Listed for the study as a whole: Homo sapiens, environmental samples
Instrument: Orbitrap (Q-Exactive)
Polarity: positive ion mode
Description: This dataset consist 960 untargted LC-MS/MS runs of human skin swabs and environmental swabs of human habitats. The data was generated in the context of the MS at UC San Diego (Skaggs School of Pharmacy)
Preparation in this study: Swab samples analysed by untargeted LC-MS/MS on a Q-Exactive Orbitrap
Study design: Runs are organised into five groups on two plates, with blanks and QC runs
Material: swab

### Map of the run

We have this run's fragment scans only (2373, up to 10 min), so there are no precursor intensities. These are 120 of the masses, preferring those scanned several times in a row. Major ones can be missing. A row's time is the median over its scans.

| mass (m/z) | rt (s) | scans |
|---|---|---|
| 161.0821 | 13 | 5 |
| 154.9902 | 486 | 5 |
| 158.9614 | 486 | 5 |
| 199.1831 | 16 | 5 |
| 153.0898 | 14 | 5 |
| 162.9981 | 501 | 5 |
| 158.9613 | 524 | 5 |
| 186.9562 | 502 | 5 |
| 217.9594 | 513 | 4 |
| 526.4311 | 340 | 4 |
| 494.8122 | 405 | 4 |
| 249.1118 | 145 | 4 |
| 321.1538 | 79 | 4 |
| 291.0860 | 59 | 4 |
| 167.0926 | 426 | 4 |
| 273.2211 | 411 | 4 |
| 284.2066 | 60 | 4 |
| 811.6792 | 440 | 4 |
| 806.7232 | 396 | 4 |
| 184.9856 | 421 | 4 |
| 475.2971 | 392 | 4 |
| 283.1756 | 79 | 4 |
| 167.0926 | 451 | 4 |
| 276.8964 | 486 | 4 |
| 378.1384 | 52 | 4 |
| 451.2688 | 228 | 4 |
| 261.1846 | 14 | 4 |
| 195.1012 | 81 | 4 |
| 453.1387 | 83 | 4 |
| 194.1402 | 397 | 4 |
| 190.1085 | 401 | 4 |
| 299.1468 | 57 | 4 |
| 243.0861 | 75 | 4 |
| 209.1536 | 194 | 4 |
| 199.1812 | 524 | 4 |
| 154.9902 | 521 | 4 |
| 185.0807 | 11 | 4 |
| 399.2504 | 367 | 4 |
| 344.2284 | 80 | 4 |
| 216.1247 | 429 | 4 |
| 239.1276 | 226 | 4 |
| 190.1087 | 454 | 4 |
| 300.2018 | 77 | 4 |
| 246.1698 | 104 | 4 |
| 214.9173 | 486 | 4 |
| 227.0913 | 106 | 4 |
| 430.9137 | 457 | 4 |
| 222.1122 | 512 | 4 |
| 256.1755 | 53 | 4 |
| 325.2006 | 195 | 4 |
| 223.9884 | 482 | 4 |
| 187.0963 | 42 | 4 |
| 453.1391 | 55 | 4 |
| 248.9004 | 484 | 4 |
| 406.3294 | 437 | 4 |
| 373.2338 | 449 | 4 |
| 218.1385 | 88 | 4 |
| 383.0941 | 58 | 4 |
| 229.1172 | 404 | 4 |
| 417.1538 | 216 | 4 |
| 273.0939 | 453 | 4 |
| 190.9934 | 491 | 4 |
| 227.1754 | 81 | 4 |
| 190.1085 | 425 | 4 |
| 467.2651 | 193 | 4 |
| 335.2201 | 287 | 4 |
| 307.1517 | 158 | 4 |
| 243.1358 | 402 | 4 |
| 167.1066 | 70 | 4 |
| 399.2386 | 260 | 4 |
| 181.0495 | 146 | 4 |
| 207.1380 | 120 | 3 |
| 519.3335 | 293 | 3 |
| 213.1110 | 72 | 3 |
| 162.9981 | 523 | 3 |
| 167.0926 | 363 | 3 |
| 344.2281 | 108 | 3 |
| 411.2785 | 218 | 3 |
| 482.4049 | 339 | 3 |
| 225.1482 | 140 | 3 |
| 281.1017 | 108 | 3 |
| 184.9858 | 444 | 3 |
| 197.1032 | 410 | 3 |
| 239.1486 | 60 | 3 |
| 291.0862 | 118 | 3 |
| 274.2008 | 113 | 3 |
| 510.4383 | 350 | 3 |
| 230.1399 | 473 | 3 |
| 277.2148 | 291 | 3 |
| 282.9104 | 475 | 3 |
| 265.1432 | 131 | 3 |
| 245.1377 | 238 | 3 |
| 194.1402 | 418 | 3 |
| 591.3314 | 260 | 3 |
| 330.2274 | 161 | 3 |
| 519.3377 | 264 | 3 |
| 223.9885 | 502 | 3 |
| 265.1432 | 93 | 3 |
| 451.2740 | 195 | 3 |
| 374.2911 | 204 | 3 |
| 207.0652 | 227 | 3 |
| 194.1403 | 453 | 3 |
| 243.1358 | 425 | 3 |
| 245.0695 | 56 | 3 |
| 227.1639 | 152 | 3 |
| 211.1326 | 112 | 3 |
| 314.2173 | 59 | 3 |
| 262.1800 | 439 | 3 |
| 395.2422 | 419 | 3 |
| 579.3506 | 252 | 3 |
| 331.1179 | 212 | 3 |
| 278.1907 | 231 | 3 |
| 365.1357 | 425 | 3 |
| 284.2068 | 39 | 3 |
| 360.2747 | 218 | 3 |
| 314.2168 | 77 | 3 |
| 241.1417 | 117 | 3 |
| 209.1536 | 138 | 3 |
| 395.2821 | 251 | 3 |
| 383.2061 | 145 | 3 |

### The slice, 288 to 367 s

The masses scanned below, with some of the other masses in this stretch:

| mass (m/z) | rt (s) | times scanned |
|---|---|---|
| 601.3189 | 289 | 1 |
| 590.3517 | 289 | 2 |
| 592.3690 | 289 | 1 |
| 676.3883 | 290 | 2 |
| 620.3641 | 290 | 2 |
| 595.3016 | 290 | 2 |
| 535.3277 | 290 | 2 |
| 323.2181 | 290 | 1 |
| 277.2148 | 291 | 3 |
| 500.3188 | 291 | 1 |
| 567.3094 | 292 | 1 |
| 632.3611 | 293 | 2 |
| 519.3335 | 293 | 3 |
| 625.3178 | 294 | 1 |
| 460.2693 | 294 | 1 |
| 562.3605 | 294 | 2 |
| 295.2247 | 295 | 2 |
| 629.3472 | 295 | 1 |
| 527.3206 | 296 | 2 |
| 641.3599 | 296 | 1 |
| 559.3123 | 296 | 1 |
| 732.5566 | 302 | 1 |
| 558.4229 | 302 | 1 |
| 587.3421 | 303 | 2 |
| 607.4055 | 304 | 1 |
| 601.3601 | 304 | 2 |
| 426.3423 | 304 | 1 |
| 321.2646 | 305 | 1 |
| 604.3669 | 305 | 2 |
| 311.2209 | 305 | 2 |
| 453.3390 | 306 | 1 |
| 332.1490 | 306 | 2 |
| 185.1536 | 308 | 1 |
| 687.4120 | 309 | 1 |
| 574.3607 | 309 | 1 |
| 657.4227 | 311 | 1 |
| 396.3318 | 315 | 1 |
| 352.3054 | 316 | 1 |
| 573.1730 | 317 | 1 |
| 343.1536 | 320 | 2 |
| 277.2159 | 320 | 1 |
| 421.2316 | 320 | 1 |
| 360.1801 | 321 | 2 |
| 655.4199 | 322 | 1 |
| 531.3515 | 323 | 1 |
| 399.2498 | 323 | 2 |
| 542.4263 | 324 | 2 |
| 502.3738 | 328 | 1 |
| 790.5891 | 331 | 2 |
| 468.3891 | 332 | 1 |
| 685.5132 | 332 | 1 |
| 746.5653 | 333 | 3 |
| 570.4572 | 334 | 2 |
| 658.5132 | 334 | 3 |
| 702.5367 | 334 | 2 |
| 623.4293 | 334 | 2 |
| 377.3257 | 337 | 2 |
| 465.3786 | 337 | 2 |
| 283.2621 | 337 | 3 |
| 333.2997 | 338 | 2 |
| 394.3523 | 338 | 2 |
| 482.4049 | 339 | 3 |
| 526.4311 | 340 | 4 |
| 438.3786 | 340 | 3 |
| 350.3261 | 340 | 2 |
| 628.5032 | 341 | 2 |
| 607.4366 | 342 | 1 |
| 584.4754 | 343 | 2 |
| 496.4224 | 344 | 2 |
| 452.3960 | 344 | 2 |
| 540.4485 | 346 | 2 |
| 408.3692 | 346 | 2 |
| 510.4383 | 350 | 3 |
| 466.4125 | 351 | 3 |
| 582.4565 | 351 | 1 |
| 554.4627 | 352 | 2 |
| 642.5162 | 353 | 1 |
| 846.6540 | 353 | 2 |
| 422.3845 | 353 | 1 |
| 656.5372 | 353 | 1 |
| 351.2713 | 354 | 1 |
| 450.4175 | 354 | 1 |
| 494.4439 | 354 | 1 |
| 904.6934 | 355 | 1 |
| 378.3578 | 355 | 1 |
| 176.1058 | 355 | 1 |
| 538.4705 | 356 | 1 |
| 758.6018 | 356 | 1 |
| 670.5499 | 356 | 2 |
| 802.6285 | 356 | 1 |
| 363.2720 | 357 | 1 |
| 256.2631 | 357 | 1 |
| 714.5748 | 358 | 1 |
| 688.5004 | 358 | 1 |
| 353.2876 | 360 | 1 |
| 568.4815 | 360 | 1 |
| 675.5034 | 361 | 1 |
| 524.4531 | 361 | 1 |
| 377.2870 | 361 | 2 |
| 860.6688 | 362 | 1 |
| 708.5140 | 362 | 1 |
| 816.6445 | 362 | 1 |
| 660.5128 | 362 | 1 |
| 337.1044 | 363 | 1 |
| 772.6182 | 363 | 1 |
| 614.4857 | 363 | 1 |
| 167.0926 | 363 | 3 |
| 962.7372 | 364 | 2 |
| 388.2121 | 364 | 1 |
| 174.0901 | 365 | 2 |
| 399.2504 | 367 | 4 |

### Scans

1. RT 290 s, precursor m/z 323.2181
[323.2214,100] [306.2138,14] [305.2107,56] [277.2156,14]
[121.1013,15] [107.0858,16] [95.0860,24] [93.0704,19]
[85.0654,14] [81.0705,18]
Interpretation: Small ions: 107.0858 C8H11+, 95.0860 C7H11+, 93.0704 C7H9+, 85.0654 C5H9O+, 81.0705 C6H9+.

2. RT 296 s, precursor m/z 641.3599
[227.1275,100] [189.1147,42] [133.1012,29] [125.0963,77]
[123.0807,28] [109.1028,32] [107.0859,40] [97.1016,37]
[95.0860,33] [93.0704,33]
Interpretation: Small ions: 107.0859 C8H11+, 97.1016 C7H13+, 95.0860 C7H11+, 93.0704 C7H9+.

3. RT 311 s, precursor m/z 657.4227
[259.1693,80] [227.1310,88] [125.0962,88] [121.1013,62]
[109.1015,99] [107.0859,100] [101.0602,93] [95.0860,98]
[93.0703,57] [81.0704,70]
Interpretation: Small ions: 109.1015 C8H13+, 107.0859 C8H11+, 101.0602 C5H9O2+, 95.0860 C7H11+, 93.0703 C7H9+, 81.0704 C6H9+.

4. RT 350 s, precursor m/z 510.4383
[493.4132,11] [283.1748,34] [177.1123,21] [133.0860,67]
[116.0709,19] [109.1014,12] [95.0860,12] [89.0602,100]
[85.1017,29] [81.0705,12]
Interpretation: C27H60NO7+; most likely C27H56O7 as [M+NH4]+. No structure assigned. A better scan would help confirm this.
Ranked candidates for C27H56O7 [M+NH4]+:
- CCCCCCCCCCCCCCCOCCOCCOCCOCCOCCOCCO: 36%
- something else: 64%
Assigned peaks:
- m/z 81.0705 C6H9+
- m/z 85.1017 C6H13+
- m/z 95.0860 C7H11+
- m/z 109.1014 C8H13+
- m/z 283.1748 C12H27O7+

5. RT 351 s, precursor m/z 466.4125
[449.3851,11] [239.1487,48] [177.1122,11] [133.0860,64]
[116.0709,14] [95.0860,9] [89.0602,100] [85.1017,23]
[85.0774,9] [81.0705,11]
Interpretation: [M+NH4]+ of C25H52O6; a weak lead is CCCCCCCCCCCCCCCOCCOCCOCCOCCOCCO or something close to it. Likely class: Organooxygen compounds.
Assigned peaks:
- m/z 81.0705 C6H9+
- m/z 85.1017 C6H13+
- m/z 95.0860 C7H11+
- m/z 239.1487 C10H23O6+
- m/z 449.3851 C25H53O6+ (loss of NH3)

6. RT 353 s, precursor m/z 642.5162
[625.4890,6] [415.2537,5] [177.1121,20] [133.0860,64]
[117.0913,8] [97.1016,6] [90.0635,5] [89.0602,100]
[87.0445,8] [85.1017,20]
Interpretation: [M+NH4]+ of C33H68O10; a weak lead is CCCCCCCCCCCCCCCOCCOCCOCCOCCOCCOCCOCCOCCOCCO or something close to it. Likely class: Organooxygen compounds.
Assigned peaks:
- m/z 85.1017 C6H13+
- m/z 87.0445 C4H7O2+
- m/z 89.0602 C4H9O2+
- m/z 97.1016 C7H13+
- m/z 117.0913 C6H13O2+
- m/z 177.1121 C8H17O4+
- m/z 415.2537 C18H39O10+
- m/z 625.4890 C33H69O10+ (loss of NH3)

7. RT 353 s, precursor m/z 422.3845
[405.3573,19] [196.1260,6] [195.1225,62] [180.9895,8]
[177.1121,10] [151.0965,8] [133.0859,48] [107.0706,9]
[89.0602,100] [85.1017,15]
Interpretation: [M+NH4]+ of C23H48O5; a weak lead is 2-[2-[2-(2-pentadecoxyethoxy)ethoxy]ethoxy]ethanol, CCCCCCCCCCCCCCCOCCOCCOCCOCCO or something close to it. Likely class: Organooxygen compounds.
Assigned peaks:
- m/z 85.1017 C6H13+
- m/z 107.0706 C4H11O3+
- m/z 151.0965 C6H15O4+
- m/z 195.1225 C8H19O5+
- m/z 405.3573 C23H49O5+ (loss of NH3)

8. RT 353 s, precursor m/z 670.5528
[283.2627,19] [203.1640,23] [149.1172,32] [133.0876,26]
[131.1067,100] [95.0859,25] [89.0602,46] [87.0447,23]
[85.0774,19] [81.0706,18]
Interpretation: Small ions: 149.1172 C7H17O3+, 131.1067 C7H15O2+, 95.0859 C7H11+, 89.0602 C4H9O2+, 87.0447 C4H7O2+. Often a marker: 89.0602 (polyethylene glycol unit); isomers are possible.

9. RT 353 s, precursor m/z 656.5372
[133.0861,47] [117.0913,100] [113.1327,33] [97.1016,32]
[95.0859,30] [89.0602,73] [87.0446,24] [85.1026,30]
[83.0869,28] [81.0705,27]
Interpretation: Small ions: 117.0913 C6H13O2+, 113.1327 C8H17+, 97.1016 C7H13+, 95.0859 C7H11+, 89.0602 C4H9O2+, 87.0446 C4H7O2+, 81.0705 C6H9+. Often a marker: 89.0602 (polyethylene glycol unit); isomers are possible.

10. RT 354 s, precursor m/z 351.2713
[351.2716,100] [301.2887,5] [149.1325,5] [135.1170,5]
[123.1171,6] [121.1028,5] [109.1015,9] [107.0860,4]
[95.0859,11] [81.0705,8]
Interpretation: Small ions: 149.1325 C11H17+, 135.1170 C10H15+, 123.1171 C9H15+, 109.1015 C8H13+, 107.0860 C8H11+, 95.0859 C7H11+, 81.0705 C6H9+.

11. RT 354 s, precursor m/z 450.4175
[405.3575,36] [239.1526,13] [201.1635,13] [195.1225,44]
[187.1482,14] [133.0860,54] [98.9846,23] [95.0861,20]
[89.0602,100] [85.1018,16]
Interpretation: Small ions: 95.0861 C7H11+, 89.0602 C4H9O2+, 85.1018 C6H13+. Often a marker: 89.0602 (polyethylene glycol unit); isomers are possible.

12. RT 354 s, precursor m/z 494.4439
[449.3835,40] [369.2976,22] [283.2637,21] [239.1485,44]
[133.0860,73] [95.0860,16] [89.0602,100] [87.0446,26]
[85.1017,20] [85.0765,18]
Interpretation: Small ions: 95.0860 C7H11+, 89.0602 C4H9O2+, 87.0446 C4H7O2+, 85.1017 C6H13+, 85.0765 C4H9N2+. Often a marker: 89.0602 (polyethylene glycol unit); isomers are possible.

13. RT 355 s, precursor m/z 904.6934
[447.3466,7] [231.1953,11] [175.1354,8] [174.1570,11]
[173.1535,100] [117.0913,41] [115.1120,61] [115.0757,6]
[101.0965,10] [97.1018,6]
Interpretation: Ion formula probably C46H98NO15+.
Ranked candidates for C46H94O15 [M+NH4]+:
- CCCCOCC(C)OCC(C)OCC(C)OCC(C)OCC(C)OCC(C)OCC(C)OCC(C)OCC(C)OCC(C)OCC(C)OCC(C)OCC(C)OCC(C)O: 43%
- CCCCOC(C)COC(C)COC(C)COC(C)COC(C)COC(C)COC(C)COC(C)COC(C)COC(C)COC(C)COC(C)COC(C)COC(C)CO: 9%
- something else: 48%
Assigned peaks:
- m/z 97.1018 C7H13+
- m/z 101.0965 C6H13O+
- m/z 115.0757 C6H11O2+
- m/z 115.1120 C7H15O+
- m/z 117.0913 C6H13O2+
- m/z 173.1535 C10H21O2+
- m/z 231.1953 C13H27O3+
- m/z 447.3466 C28H47O4+

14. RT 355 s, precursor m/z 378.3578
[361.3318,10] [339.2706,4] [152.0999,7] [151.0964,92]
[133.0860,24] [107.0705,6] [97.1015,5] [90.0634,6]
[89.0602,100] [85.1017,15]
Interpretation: [M+NH4]+ of C21H44O4; a weak lead is 2-[2-(2-pentadecoxyethoxy)ethoxy]ethanol, CCCCCCCCCCCCCCCOCCOCCOCCO or something close to it. Likely class: Organooxygen compounds.
Assigned peaks:
- m/z 85.1017 C6H13+
- m/z 97.1015 C7H13+
- m/z 107.0705 C4H11O3+
- m/z 151.0964 C6H15O4+
- m/z 361.3318 C21H45O4+ (loss of NH3)

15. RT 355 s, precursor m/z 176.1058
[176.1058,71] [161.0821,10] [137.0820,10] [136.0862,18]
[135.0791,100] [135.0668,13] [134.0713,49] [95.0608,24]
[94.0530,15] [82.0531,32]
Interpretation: Small ions: 161.0821 C8H9N4+, 137.0820 C6H9N4+, 134.0713 C7H8N3+.

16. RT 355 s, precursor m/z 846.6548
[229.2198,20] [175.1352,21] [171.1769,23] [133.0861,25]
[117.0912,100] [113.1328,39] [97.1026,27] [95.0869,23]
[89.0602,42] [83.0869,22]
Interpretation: Ion formula probably C43H92NO14+. A better scan would help confirm this.

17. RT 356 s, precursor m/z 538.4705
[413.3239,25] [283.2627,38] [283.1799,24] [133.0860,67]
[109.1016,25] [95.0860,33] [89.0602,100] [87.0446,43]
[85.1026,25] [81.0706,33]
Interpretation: Small ions: 109.1016 C8H13+, 95.0860 C7H11+, 89.0602 C4H9O2+, 87.0446 C4H7O2+. Often a marker: 89.0602 (polyethylene glycol unit); isomers are possible.

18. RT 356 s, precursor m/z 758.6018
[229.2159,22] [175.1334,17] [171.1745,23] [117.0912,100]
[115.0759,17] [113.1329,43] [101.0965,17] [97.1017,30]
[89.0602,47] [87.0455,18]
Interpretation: C39H84NO12+; most likely C39H80O12 as [M+NH4]+. No structure assigned. Likely class: Organooxygen compounds.
Ranked candidates for C39H80O12 [M+NH4]+:
- CCCCCCCCOCC(C)OCC(C)OCC(C)OCC(C)OCC(C)OCC(C)OCC(C)OCC(C)OCC(C)OCCOCCO (in silico): 12%
- something else: 88%
Assigned peaks:
- m/z 89.0602 C4H9O2+
- m/z 97.1017 C7H13+
- m/z 101.0965 C6H13O+
- m/z 113.1329 C8H17+
- m/z 115.0759 C6H11O2+
- m/z 117.0912 C6H13O2+
- m/z 171.1745 C11H23O+
- m/z 175.1334 C9H19O3+
- m/z 229.2159 C14H29O2+

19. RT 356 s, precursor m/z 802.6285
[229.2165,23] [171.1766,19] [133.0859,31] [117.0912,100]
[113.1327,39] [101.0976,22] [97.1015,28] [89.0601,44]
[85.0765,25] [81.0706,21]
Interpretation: C41H88NO13+; most likely C41H84O13 as [M+NH4]+. No structure assigned. A better scan would help confirm this.
Ranked candidates for C41H84O13 [M+NH4]+:
- CCCCCCCCCCOCC(C)OCC(C)OCC(C)OCC(C)OCC(C)OCC(C)OCC(C)OCCOCCOCCOCCOCCO (in silico): 13%
- something else: 87%
Assigned peaks:
- m/z 81.0706 C6H9+
- m/z 89.0601 C4H9O2+
- m/z 97.1015 C7H13+
- m/z 113.1327 C8H17+
- m/z 117.0912 C6H13O2+
- m/z 229.2165 C14H29O2+

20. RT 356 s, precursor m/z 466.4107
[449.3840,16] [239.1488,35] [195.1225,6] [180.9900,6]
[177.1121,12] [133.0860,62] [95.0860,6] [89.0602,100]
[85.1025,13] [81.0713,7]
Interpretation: [M+NH4]+ of C25H52O6; a weak lead is CCCCCCCCCCCCCCCOCCOCCOCCOCCOCCO or something close to it. Likely class: Organooxygen compounds.
Assigned peaks:
- m/z 95.0860 C7H11+
- m/z 195.1225 C8H19O5+
- m/z 239.1488 C10H23O6+
- m/z 449.3840 C25H53O6+ (loss of NH3)

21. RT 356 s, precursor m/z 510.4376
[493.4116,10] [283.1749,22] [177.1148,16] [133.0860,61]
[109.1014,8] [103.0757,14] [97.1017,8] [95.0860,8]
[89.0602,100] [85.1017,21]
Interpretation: C27H60NO7+; most likely C27H56O7 as [M+NH4]+. No structure assigned. A better scan would help confirm this.
Ranked candidates for C27H56O7 [M+NH4]+:
- CCCCCCCCCCCCCCCOCCOCCOCCOCCOCCOCCO: 41%
- something else: 59%
Assigned peaks:
- m/z 85.1017 C6H13+
- m/z 95.0860 C7H11+
- m/z 97.1017 C7H13+
- m/z 103.0757 C5H11O2+
- m/z 109.1014 C8H13+
- m/z 283.1749 C12H27O7+
- m/z 493.4116 C27H57O7+ (loss of NH3)

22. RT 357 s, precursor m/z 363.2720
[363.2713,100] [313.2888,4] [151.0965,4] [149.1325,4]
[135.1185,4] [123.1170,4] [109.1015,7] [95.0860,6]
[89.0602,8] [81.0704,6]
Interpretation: Small ions: 151.0965 C6H15O4+, 149.1325 C11H17+, 123.1170 C9H15+, 109.1015 C8H13+, 95.0860 C7H11+, 89.0602 C4H9O2+, 81.0704 C6H9+. Often a marker: 89.0602 (polyethylene glycol unit); isomers are possible.

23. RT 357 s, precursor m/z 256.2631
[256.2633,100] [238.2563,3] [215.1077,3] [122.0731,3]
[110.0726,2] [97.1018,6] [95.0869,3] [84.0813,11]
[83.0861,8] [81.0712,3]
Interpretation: Ion formula C16H34NO+; adduct and structure open.

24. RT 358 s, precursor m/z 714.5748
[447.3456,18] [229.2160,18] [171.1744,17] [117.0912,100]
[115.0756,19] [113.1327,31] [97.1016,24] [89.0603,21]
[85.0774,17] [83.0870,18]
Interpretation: C37H80NO11+; most likely C37H76O11 as [M+NH4]+. No structure assigned. Likely class: Organooxygen compounds.
Assigned peaks:
- m/z 97.1016 C7H13+
- m/z 113.1327 C8H17+
- m/z 115.0756 C6H11O2+
- m/z 117.0912 C6H13O2+
- m/z 171.1744 C11H23O+
- m/z 229.2160 C14H29O2+

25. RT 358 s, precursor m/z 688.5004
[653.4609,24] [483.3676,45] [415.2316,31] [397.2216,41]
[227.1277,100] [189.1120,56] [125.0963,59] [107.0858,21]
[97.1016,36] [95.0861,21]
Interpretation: Ion formula probably C37H70NO10+.
Assigned peaks:
- m/z 95.0861 C7H11+
- m/z 97.1016 C7H13+
- m/z 107.0858 C8H11+
- m/z 189.1120 C9H17O4+
- m/z 227.1277 C12H19O4+
- m/z 415.2316 C21H35O8+
- m/z 483.3676 C28H51O6+
- m/z 653.4609 C37H65O9+ (loss of H2O + NH3)

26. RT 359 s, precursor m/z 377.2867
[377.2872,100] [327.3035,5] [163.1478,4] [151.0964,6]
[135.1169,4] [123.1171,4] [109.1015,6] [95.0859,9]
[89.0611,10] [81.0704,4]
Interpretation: Small ions: 163.1478 C12H19+, 151.0964 C6H15O4+, 135.1169 C10H15+, 123.1171 C9H15+, 109.1015 C8H13+, 95.0859 C7H11+, 81.0704 C6H9+.

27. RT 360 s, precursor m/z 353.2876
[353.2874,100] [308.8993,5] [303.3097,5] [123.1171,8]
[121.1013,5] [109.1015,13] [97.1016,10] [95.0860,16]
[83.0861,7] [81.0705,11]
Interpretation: Small ions: 123.1171 C9H15+, 109.1015 C8H13+, 97.1016 C7H13+, 95.0860 C7H11+, 83.0861 C6H11+, 81.0705 C6H9+.

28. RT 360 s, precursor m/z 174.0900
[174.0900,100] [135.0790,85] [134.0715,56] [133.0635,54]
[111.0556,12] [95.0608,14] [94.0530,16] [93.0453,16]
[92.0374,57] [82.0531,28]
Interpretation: Small ions: 134.0715 C7H8N3+, 95.0608 C5H7N2+.

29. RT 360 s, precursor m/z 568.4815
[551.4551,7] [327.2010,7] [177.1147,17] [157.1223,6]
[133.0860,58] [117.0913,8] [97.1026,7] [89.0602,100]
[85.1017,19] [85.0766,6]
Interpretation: Small ions: 157.1223 C9H17O2+, 117.0913 C6H13O2+, 89.0602 C4H9O2+, 85.1017 C6H13+, 85.0766 C4H9N2+. Often a marker: 89.0602 (polyethylene glycol unit); isomers are possible.

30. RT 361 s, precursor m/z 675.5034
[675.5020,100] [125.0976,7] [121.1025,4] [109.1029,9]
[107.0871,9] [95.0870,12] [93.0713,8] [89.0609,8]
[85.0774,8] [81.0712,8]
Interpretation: Ion formula probably C35H72NaO10+. This ion alone may not settle the call.

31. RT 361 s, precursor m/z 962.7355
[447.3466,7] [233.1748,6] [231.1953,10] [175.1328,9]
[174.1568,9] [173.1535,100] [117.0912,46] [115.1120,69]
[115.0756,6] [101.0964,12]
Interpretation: Ion formula probably C49H104NO16+.
Ranked candidates for C49H100O16 [M+NH4]+:
- CCCCOCC(C)OCC(C)OCC(C)OCC(C)OCC(C)OCC(C)OCC(C)OCC(C)OCC(C)OCC(C)OCC(C)OCC(C)OCC(C)OCC(C)OCC(C)O (in silico): 13%
- something else: 87%
Assigned peaks:
- m/z 101.0964 C6H13O+
- m/z 115.0756 C6H11O2+
- m/z 115.1120 C7H15O+
- m/z 117.0912 C6H13O2+
- m/z 173.1535 C10H21O2+
- m/z 175.1328 C9H19O3+
- m/z 231.1953 C13H27O3+
- m/z 233.1748 C12H25O4+
- m/z 447.3466 C28H47O4+

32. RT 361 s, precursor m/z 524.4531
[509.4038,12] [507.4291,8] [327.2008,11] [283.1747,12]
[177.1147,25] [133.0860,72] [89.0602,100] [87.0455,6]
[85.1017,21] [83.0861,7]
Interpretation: Ion formula probably C28H62NO7+.
Assigned peaks:
- m/z 83.0861 C6H11+
- m/z 85.1017 C6H13+
- m/z 283.1747 C12H27O7+

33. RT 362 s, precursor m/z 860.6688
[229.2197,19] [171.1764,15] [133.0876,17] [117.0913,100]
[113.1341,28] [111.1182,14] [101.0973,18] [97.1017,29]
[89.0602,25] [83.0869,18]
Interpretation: Ion formula probably C44H94NO14+. A better scan would help confirm this.

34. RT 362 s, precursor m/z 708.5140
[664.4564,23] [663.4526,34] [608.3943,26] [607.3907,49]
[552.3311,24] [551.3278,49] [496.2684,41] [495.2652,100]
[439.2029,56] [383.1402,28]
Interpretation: Unknown.

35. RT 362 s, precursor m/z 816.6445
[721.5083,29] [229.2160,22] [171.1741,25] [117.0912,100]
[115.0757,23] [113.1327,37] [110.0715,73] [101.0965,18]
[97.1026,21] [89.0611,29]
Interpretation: C42H90NO13+; most likely C42H86O13 as [M+NH4]+. No structure assigned.
Ranked candidates for C42H86O13 [M+NH4]+:
- CCCCCCCCOCC(C)OCC(C)OCC(C)OCC(C)OCC(C)OCC(C)OCC(C)OCC(C)OCC(C)OCC(C)OCCOCCO (in silico): 10%
- something else: 90%
Assigned peaks:
- m/z 101.0965 C6H13O+
- m/z 113.1327 C8H17+
- m/z 115.0757 C6H11O2+
- m/z 117.0912 C6H13O2+
- m/z 171.1741 C11H23O+
- m/z 229.2160 C14H29O2+

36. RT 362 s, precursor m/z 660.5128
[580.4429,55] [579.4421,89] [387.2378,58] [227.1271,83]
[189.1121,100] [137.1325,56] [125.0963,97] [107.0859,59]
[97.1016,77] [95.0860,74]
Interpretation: Small ions: 137.1325 C10H17+, 107.0859 C8H11+, 97.1016 C7H13+, 95.0860 C7H11+.

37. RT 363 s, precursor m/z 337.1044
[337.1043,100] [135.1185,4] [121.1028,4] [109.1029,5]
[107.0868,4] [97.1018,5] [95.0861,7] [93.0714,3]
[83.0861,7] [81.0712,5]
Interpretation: Ion formula C18H18NaO5+; adduct and structure open. This ion alone may not settle the call.

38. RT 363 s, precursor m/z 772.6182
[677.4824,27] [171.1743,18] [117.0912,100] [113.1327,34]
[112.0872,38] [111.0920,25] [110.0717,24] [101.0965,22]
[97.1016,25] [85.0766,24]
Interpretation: C40H86NO12+; most likely C40H82O12 as [M+NH4]+. No structure assigned. Likely class: Organooxygen compounds.
Assigned peaks:
- m/z 97.1016 C7H13+
- m/z 101.0965 C6H13O+
- m/z 113.1327 C8H17+
- m/z 117.0912 C6H13O2+
- m/z 171.1743 C11H23O+

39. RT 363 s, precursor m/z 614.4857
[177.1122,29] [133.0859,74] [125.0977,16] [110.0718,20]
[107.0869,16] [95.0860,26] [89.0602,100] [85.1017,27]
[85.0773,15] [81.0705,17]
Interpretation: C31H68NO10+; most likely C31H64O10 as [M+NH4]+. No structure assigned. A better scan would help confirm this.
Ranked candidates for C31H64O10 [M+NH4]+:
- CCCCCCCCCCCCCOCCOCCOCCOCCOCCOCCOCCOCCOCCO: 34%
- CC(C)CCCCCCCCCCOCCOCCOCCOCCOCCOCCOCCOCCOCCO: 9%
- something else: 57%
Assigned peaks:
- m/z 81.0705 C6H9+
- m/z 85.1017 C6H13+
- m/z 89.0602 C4H9O2+
- m/z 95.0860 C7H11+
- m/z 177.1122 C8H17O4+

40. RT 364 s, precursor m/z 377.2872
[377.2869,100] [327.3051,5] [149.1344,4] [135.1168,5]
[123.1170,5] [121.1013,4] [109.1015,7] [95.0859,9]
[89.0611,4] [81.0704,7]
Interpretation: Small ions: 135.1168 C10H15+, 123.1170 C9H15+, 109.1015 C8H13+, 95.0859 C7H11+, 81.0704 C6H9+.

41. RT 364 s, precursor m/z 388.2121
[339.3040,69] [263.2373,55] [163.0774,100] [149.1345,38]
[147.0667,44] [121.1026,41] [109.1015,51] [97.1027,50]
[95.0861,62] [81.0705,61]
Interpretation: Ion formula probably C22H30NO5+.

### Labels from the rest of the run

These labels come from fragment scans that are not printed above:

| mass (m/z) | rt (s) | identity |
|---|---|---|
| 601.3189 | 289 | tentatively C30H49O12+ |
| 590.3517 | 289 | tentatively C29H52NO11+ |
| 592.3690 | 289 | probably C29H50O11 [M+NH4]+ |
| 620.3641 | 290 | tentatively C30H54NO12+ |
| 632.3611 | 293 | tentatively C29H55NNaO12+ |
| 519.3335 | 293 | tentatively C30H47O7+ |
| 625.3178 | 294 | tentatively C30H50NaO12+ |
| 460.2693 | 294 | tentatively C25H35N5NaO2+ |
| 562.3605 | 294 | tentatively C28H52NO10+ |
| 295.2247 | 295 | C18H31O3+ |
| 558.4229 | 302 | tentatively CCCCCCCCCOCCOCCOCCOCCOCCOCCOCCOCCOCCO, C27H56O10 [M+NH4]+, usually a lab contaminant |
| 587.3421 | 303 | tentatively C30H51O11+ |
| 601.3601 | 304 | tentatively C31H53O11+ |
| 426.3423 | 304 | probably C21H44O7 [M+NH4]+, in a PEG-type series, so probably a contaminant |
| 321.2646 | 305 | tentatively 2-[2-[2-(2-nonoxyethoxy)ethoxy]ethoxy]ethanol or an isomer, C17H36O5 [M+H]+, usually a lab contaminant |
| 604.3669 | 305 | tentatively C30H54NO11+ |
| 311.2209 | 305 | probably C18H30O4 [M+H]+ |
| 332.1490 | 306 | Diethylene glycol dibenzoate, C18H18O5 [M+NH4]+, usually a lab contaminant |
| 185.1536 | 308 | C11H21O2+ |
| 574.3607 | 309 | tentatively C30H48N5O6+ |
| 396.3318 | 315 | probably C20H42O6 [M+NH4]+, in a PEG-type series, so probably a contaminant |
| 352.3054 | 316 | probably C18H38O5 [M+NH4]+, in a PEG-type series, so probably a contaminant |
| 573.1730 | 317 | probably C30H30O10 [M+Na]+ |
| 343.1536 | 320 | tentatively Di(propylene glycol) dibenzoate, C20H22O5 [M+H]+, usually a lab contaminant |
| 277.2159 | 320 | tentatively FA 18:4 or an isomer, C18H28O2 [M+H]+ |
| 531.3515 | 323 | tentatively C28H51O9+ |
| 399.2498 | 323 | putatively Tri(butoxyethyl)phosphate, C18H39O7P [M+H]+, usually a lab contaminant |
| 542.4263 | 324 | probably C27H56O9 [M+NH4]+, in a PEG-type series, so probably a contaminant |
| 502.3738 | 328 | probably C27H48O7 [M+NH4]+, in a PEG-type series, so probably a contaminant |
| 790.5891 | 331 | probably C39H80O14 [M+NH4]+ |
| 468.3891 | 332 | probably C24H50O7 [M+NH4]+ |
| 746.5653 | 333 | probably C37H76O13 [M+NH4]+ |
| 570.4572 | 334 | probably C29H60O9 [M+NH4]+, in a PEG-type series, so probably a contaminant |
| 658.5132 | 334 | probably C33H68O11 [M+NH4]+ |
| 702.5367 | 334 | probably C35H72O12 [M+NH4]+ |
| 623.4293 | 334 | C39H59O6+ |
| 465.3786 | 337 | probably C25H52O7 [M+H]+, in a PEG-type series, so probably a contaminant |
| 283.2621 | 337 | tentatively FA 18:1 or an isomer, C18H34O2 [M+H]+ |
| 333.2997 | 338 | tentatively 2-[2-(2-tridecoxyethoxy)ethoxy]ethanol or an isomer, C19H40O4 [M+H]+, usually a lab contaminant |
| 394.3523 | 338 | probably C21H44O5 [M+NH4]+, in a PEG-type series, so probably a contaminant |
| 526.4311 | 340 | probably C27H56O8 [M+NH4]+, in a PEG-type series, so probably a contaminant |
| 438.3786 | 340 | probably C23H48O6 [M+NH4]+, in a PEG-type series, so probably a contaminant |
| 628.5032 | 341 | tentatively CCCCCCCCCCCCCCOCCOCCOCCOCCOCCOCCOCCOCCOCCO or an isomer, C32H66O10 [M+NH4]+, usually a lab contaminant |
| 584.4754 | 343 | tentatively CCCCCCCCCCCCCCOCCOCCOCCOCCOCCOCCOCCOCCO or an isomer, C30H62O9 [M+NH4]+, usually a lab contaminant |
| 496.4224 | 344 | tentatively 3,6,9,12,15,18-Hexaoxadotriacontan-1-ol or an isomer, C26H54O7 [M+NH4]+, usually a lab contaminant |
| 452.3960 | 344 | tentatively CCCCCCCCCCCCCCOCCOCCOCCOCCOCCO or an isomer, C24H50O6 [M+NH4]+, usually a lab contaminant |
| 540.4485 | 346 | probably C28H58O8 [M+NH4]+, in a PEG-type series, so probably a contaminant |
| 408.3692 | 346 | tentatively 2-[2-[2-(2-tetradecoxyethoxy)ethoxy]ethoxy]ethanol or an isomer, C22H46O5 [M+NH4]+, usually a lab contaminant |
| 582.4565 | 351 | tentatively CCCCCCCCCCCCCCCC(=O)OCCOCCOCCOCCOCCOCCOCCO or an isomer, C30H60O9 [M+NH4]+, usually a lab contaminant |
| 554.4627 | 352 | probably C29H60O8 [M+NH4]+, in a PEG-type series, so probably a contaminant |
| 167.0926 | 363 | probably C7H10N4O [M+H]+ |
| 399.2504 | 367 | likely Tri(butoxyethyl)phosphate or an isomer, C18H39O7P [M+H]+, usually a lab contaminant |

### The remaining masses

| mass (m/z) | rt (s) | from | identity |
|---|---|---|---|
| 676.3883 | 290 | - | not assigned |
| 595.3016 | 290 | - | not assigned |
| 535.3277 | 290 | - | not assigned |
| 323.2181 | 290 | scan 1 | not assigned |
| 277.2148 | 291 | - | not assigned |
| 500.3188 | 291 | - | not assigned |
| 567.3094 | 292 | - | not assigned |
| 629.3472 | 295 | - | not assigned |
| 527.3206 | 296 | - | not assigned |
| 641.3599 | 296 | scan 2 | not assigned |
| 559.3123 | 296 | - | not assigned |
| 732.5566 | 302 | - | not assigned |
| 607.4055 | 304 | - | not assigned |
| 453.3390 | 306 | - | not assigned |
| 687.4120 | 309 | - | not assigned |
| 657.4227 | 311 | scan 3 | not assigned |
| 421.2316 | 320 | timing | probably [M+Na]+ of the molecule that gives 399.2498 (putatively Tri(butoxyethyl)phosphate), usually a lab contaminant |
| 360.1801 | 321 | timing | probably [M+NH4]+ of the molecule that gives 343.1536 (tentatively Di(propylene glycol) dibenzoate), usually a lab contaminant |
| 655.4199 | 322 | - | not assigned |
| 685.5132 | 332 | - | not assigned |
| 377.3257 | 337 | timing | probably [M+H]+ of the molecule that gives 394.3523 (C21H44O5), in a PEG-type series, so probably a contaminant |
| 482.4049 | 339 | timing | probably [M+NH4]+ of the molecule that gives 465.3786 (C25H52O7), in a PEG-type series, so probably a contaminant |
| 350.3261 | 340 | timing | probably [M+NH4]+ of the molecule that gives 333.2997 (tentatively 2-[2-(2-tridecoxyethoxy)ethoxy]ethanol or an isomer), usually a lab contaminant |
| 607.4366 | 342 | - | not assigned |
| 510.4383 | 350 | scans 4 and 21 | probably C27H56O7 [M+NH4]+, in a PEG-type series, so probably a contaminant |
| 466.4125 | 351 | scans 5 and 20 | tentatively CCCCCCCCCCCCCCCOCCOCCOCCOCCOCCO or an isomer, C25H52O6 [M+NH4]+, usually a lab contaminant |
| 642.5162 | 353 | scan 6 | tentatively CCCCCCCCCCCCCCCOCCOCCOCCOCCOCCOCCOCCOCCOCCO or an isomer, C33H68O10 [M+NH4]+, usually a lab contaminant |
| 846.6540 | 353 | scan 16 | tentatively C43H92NO14+ |
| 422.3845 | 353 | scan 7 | tentatively 2-[2-[2-(2-pentadecoxyethoxy)ethoxy]ethoxy]ethanol or an isomer, C23H48O5 [M+NH4]+, usually a lab contaminant |
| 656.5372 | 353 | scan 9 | not assigned |
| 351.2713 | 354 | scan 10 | not assigned |
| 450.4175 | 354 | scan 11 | not assigned |
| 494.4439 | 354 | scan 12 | not assigned |
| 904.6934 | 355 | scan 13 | tentatively C46H98NO15+ |
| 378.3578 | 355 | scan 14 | tentatively 2-[2-(2-pentadecoxyethoxy)ethoxy]ethanol or an isomer, C21H44O4 [M+NH4]+, usually a lab contaminant |
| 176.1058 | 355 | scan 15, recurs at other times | not assigned (perhaps background, or a peak's tail) |
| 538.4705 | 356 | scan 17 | not assigned |
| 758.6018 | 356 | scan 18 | probably C39H80O12 [M+NH4]+ |
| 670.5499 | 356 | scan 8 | not assigned |
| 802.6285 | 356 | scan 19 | probably C41H84O13 [M+NH4]+ |
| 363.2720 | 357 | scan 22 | not assigned |
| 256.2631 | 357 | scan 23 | probably C16H34NO+ |
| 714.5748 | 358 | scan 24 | probably C37H76O11 [M+NH4]+ |
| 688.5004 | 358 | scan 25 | tentatively C37H70NO10+ |
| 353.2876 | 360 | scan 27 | not assigned |
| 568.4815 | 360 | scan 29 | not assigned |
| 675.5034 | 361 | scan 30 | tentatively C35H72NaO10+ |
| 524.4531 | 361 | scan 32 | tentatively C28H62NO7+ |
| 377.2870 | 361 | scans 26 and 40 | not assigned |
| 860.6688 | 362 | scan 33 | tentatively C44H94NO14+ |
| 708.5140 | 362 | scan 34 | not assigned |
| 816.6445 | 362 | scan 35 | probably C42H86O13 [M+NH4]+ |
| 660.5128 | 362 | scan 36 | not assigned |
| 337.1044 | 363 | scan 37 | probably C18H18NaO5+ |
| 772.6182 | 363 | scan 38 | probably C40H82O12 [M+NH4]+ |
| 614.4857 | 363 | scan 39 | probably C31H64O10 [M+NH4]+ |
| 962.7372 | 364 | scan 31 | tentatively C49H104NO16+ |
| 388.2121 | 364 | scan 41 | tentatively C22H30NO5+ |
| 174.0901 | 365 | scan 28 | not assigned |

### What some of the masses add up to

- At 320 s, 2 masses probably come from one molecule, tentatively Di(propylene glycol) dibenzoate (C20H22O5), usually a lab contaminant: 343.1536 [M+H]+ and 360.1801 [M+NH4]+.
- At 323 s, 2 masses probably come from one molecule, putatively Tri(butoxyethyl)phosphate (C18H39O7P), usually a lab contaminant: 399.2498 [M+H]+ and 421.2316 [M+Na]+.
- At 337 s, 2 masses probably come from one molecule, C25H52O7, in a PEG-type series, so probably a contaminant: 465.3786 [M+H]+ and 482.4049 [M+NH4]+.
- At 338 s, 2 masses probably come from one molecule, tentatively 2-[2-(2-tridecoxyethoxy)ethoxy]ethanol or an isomer (C19H40O4), usually a lab contaminant: 333.2997 [M+H]+ and 350.3261 [M+NH4]+.
- At 338 s, 2 masses probably come from one molecule, C21H44O5, in a PEG-type series, so probably a contaminant: 394.3523 [M+NH4]+ and 377.3257 [M+H]+.